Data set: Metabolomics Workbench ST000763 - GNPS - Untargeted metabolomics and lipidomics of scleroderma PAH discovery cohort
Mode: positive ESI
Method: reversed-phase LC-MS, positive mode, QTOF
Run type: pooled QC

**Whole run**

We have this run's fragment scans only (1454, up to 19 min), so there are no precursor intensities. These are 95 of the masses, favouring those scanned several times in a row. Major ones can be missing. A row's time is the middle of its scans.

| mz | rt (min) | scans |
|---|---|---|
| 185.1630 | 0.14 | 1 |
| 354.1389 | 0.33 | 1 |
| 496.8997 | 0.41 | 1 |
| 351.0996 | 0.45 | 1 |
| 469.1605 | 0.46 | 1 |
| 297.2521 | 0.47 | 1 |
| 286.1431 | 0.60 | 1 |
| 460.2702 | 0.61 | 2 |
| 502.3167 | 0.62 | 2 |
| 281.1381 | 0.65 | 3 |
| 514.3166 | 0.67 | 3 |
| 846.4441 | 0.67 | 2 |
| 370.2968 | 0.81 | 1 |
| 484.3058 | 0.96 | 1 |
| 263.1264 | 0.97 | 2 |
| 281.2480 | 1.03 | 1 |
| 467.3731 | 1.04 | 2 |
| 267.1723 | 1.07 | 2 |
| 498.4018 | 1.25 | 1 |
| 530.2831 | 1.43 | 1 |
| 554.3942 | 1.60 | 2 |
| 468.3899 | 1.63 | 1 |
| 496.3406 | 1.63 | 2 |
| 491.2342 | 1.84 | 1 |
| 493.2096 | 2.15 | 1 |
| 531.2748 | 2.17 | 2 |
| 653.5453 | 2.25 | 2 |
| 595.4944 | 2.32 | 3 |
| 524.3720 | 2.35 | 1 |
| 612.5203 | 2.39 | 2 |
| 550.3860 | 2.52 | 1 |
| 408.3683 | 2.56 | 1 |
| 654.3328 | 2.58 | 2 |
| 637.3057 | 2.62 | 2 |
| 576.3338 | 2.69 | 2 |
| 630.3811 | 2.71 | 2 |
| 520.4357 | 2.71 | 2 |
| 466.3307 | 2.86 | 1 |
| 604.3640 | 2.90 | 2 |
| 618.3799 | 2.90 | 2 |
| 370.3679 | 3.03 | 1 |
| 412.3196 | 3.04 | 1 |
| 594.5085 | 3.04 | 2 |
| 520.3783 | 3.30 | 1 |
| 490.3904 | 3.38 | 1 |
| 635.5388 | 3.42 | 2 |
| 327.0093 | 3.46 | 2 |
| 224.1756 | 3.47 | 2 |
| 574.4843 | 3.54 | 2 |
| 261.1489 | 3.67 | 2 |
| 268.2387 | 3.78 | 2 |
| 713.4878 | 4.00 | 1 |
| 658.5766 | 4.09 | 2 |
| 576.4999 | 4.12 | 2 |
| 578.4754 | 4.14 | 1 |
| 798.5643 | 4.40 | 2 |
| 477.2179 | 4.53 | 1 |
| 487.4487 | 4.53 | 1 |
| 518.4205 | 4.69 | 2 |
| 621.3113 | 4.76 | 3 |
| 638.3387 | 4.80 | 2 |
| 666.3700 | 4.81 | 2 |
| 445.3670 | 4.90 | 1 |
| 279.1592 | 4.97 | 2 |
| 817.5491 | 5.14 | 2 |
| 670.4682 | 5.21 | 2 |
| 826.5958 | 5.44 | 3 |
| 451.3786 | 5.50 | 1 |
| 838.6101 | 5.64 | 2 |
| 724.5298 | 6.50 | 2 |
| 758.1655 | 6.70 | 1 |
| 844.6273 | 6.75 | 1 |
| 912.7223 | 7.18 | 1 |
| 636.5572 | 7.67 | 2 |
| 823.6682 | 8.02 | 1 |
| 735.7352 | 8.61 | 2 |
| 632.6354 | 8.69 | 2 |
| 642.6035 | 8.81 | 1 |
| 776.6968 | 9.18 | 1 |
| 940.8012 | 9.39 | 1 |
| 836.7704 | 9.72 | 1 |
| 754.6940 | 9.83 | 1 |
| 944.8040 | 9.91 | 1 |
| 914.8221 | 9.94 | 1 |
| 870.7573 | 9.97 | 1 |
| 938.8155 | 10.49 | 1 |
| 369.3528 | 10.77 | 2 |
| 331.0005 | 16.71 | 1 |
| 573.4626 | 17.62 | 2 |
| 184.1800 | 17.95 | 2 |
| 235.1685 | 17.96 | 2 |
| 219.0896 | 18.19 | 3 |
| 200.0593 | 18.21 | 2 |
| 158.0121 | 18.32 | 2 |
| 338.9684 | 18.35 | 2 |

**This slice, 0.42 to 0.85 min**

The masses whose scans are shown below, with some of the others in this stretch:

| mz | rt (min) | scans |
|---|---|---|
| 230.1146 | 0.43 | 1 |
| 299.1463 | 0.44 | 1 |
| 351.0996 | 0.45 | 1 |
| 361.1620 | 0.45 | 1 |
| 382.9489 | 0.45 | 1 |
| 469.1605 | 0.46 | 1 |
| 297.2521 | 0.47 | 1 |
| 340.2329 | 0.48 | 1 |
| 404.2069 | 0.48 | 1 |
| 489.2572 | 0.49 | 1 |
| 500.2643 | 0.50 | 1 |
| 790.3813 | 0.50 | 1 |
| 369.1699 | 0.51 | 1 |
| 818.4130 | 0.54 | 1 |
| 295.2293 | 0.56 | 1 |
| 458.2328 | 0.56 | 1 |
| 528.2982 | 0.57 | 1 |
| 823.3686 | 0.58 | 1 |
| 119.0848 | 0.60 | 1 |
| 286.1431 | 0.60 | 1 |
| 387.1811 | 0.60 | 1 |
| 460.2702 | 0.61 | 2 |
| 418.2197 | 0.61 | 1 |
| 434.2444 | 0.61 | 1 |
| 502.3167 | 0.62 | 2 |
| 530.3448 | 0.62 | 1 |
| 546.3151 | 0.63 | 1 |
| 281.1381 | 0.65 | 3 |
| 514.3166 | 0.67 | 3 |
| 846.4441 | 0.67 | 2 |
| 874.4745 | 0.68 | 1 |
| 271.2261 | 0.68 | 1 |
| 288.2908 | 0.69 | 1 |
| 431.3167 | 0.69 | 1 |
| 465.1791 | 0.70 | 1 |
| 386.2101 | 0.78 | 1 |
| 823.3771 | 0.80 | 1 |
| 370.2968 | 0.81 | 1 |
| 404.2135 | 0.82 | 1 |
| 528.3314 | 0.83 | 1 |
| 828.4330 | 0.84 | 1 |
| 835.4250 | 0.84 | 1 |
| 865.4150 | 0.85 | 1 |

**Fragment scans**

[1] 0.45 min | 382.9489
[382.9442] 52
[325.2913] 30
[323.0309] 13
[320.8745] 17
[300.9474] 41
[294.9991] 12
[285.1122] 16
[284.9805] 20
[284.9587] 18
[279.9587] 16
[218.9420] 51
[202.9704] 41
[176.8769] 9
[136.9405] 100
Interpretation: Likely inorganic or metal-containing ion. This scan alone may not settle the call. (p = 0.61)

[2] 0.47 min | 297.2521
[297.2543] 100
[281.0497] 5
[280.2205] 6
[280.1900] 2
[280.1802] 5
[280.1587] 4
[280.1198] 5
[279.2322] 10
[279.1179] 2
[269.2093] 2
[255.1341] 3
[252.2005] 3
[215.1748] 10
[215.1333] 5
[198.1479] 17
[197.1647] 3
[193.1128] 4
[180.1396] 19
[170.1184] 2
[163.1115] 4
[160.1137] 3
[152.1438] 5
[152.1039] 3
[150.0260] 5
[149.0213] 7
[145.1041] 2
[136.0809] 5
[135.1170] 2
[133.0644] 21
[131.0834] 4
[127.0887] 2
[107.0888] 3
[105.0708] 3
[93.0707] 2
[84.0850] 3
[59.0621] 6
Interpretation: Small ions: 152.1438 C10H18N+, 135.1170 C10H15+, 93.0707 C7H9+. No confident formula. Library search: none.

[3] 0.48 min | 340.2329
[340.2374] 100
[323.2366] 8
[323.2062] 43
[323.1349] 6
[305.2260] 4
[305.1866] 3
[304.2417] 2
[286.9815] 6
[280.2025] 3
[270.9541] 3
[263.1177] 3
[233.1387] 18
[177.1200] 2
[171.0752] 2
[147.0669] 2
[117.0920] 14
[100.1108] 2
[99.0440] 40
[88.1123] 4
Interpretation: Mass differences fit NH3 to 323.2062. Small ions: 117.0920 C6H13O2+, 88.1123 C5H14N+. Tentative formulas, best first: C15H34NO7+ 0.48. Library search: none.

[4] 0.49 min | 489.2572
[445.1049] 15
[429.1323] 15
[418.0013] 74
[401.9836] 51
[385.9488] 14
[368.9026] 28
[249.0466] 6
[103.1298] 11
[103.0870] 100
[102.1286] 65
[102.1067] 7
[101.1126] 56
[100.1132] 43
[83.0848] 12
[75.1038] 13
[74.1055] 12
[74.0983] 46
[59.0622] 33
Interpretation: Small ions: 103.0870 C4H11N2O+, 102.1286 C6H16N+, 100.1132 C6H14N+, 83.0848 C6H11+. No confident formula. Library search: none.

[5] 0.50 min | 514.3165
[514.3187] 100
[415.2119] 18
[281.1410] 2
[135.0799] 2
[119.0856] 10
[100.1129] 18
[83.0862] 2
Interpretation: Small ions: 119.0856 C9H11+, 100.1129 C6H14N+, 83.0862 C6H11+. Tentative formulas, best first: C30H44NO6+ 0.40. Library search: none.

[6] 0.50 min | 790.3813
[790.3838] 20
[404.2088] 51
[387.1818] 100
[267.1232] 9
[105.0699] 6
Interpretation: Likely formula C22H26O6 ([2M+NH4]+, ion C44H56NO12+). This ion alone may not settle the call. (p = 0.82).
Assigned peaks: 105.0699: C8H9+; 267.1232: C14H19O5+; 387.1818: C22H27O6+; 404.2088: C22H30NO6+; 790.3838: C44H56NO12+ precursor

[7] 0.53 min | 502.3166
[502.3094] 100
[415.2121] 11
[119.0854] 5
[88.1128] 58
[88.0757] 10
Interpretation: Small ions: 119.0854 C9H11+, 88.1128 C5H14N+, 88.0757 C4H10NO+. Tentative formulas, best first: C29H44NO6+ 0.46; C22H49NO9P+ 0.24. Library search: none.

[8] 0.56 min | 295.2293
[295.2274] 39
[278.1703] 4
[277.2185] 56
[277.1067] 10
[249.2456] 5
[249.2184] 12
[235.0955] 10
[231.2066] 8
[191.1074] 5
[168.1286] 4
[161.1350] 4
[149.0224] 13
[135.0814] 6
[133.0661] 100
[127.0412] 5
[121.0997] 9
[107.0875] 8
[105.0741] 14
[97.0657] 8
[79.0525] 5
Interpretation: Ion formula probably C18H31O3+. This scan alone may not settle the call. (p = 0.79).
Assigned peaks: 97.0657: C6H9O+; 133.0661: C9H9O+; 135.0814: C9H11O+; 277.2185: C18H29O2+; 295.2274: C18H31O3+ precursor

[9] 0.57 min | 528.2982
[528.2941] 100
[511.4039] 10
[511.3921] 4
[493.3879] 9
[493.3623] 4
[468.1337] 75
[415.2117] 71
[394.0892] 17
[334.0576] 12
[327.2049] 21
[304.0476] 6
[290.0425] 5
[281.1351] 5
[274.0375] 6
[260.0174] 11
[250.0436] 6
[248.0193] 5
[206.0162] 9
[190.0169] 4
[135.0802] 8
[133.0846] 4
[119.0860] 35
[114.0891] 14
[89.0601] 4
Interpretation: Small ions: 119.0860 C9H11+, 89.0601 C4H9O2+. No confident formula. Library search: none.

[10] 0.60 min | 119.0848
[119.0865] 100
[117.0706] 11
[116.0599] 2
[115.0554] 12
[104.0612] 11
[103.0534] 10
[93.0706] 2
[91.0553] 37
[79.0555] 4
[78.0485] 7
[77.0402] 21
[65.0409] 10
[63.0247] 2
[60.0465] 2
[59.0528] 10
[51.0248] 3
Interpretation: Small ions: 117.0706 C9H9+, 93.0706 C7H9+, 91.0553 C7H7+, 79.0555 C6H7+. No confident formula. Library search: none.

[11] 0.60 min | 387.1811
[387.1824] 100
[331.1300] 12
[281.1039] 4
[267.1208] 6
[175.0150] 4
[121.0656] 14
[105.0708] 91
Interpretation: Tentatively Cc1ccc(C2OC3COC(c4ccc(C)cc4)OC3C(C(O)CO)O2)cc1 (C22H26O6, [M+H]+). (p = 0.50).
Assigned peaks: 105.0708: C8H9+; 121.0656: C8H9O+; 281.1039: C14H17O6+; 387.1824: C22H27O6+ precursor
Ranked candidates for C22H26O6 [M+H]+: Cc1ccc(C2OC3COC(c4ccc(C)cc4)OC3C(C(O)CO)O2)cc1: 0.50; Cc1ccc(C2OCC(C(O)C(O)C3COC(c4ccc(C)cc4)O3)O2)cc1: 0.05; not listed: 0.45

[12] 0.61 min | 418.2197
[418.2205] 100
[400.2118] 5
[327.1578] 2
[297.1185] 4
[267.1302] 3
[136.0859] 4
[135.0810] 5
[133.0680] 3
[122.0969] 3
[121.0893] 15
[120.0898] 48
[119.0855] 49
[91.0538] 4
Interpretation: Small ions: 122.0969 C8H12N+, 119.0855 C9H11+, 91.0538 C7H7+. Tentative formulas, best first: C18H32N3O8+ 0.46. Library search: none.

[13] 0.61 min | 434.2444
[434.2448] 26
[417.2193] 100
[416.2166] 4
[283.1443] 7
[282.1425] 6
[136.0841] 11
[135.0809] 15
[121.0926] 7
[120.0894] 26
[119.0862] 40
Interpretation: Ion formula probably C26H32N3O3+. This scan alone may not settle the call. (p = 0.75).
Assigned peaks: 119.0862: C9H11+; 135.0809: C9H11O+; 283.1443: C17H19N2O2+; 417.2193: C26H29N2O3+; 434.2448: C26H32N3O3+ precursor

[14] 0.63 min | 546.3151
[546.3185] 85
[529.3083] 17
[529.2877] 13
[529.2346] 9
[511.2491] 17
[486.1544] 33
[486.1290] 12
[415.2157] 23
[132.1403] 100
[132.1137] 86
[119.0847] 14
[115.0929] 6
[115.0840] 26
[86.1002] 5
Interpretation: Mass differences fit NH3 to 529.2877. Small ions: 132.1137 C5H14N3O+. No confident formula. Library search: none.

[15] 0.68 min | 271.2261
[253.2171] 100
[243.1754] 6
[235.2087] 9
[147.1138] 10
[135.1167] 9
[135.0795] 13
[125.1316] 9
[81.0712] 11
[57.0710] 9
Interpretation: Likely formula C16H30O3 ([M+H]+, ion C16H31O3+). This scan alone may not settle the call. (p = 0.71).
Assigned peaks: 57.0710: C4H9+; 81.0712: C6H9+; 135.1167: C10H15+; 253.2171: C16H29O2+

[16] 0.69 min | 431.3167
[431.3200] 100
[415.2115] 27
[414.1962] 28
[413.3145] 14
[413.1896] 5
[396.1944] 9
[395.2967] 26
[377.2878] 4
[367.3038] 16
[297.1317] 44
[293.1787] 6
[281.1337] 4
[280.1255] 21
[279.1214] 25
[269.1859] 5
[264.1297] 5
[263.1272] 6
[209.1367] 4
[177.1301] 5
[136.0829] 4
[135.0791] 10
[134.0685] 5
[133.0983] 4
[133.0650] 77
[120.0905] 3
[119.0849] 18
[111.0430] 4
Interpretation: Composition C27H43O4+; not identified further. This scan alone may not settle the call.

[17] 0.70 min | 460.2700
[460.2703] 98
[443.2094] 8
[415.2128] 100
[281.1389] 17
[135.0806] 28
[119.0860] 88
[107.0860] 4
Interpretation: Ion formula probably C26H38NO6+. (p = 0.59).
Assigned peaks: 107.0860: C8H11+; 119.0860: C9H11+; 135.0806: C9H11O+; 281.1389: C15H21O5+; 415.2128: C24H31O6+; 460.2703: C26H38NO6+ precursor

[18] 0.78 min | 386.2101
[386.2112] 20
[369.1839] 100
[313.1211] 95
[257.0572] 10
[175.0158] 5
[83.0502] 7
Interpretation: Ion formula probably C19H33NO5P+. (p = 0.57).
Assigned peaks: 83.0502: C5H7O+; 175.0158: C6H8O4P+; 257.0572: C11H14O5P+; 313.1211: C15H22O5P+; 369.1839: C19H30O5P+; 386.2112: C19H33NO5P+ precursor

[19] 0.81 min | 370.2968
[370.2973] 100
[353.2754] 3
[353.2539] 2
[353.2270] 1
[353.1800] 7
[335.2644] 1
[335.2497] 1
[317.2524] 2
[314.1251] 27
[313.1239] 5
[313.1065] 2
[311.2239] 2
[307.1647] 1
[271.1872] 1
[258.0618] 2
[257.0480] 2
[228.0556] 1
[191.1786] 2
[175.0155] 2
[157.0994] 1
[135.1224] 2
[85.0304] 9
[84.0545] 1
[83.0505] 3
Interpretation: Ion formula probably C21H40NO4+. This spectrum alone may not be enough to confirm it.

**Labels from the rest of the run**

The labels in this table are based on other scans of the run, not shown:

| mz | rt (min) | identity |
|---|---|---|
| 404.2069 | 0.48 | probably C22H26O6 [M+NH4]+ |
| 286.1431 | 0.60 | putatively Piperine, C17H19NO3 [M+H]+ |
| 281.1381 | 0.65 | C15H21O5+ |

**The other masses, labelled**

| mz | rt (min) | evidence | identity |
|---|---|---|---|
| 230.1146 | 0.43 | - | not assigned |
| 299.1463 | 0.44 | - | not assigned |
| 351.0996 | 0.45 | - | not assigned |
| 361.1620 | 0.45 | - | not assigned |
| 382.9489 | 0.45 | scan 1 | probably an inorganic or metal-containing ion |
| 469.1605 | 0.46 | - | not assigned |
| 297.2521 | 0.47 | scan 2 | not assigned |
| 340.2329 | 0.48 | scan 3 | not assigned |
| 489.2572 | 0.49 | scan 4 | not assigned |
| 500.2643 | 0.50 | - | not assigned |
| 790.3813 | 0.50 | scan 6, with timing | probably [2M+NH4]+ of the molecule that gives 404.2069 (C22H26O6) |
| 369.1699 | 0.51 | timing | probably [M+H-H2O]+ of the molecule that gives 404.2069 (C22H26O6) |
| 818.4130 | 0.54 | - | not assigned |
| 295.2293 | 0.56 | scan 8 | tentatively C18H31O3+ |
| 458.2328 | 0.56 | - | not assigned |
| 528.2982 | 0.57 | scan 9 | not assigned |
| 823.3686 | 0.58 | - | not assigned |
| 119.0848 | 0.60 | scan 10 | not assigned |
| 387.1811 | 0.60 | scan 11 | tentatively Cc1ccc(C2OC3COC(c4ccc(C)cc4)OC3C(C(O)CO)O2)cc1, C22H26O6 [M+H]+ |
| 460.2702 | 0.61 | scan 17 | tentatively C26H38NO6+ |
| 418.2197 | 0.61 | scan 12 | not assigned |
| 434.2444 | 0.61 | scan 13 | tentatively C26H32N3O3+ |
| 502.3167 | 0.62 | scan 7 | not assigned |
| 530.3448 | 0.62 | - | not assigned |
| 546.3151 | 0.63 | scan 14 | not assigned |
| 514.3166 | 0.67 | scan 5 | not assigned |
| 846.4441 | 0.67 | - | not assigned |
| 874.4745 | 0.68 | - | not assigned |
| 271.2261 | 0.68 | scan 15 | probably C16H30O3 [M+H]+ |
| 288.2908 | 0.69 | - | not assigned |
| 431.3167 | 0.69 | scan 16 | probably C27H43O4+ |
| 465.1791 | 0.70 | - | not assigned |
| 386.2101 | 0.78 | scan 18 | tentatively C19H33NO5P+ |
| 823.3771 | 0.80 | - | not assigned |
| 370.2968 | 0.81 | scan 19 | tentatively C21H40NO4+ |
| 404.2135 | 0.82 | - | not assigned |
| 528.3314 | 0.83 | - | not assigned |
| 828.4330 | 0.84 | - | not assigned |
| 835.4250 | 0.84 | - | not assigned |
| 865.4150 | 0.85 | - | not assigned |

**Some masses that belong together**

- At 0.48 min, 3 masses probably come from one molecule, C22H26O6: 404.2069 [M+NH4]+, 369.1699 [M+H-H2O]+ and 790.3813 [2M+NH4]+.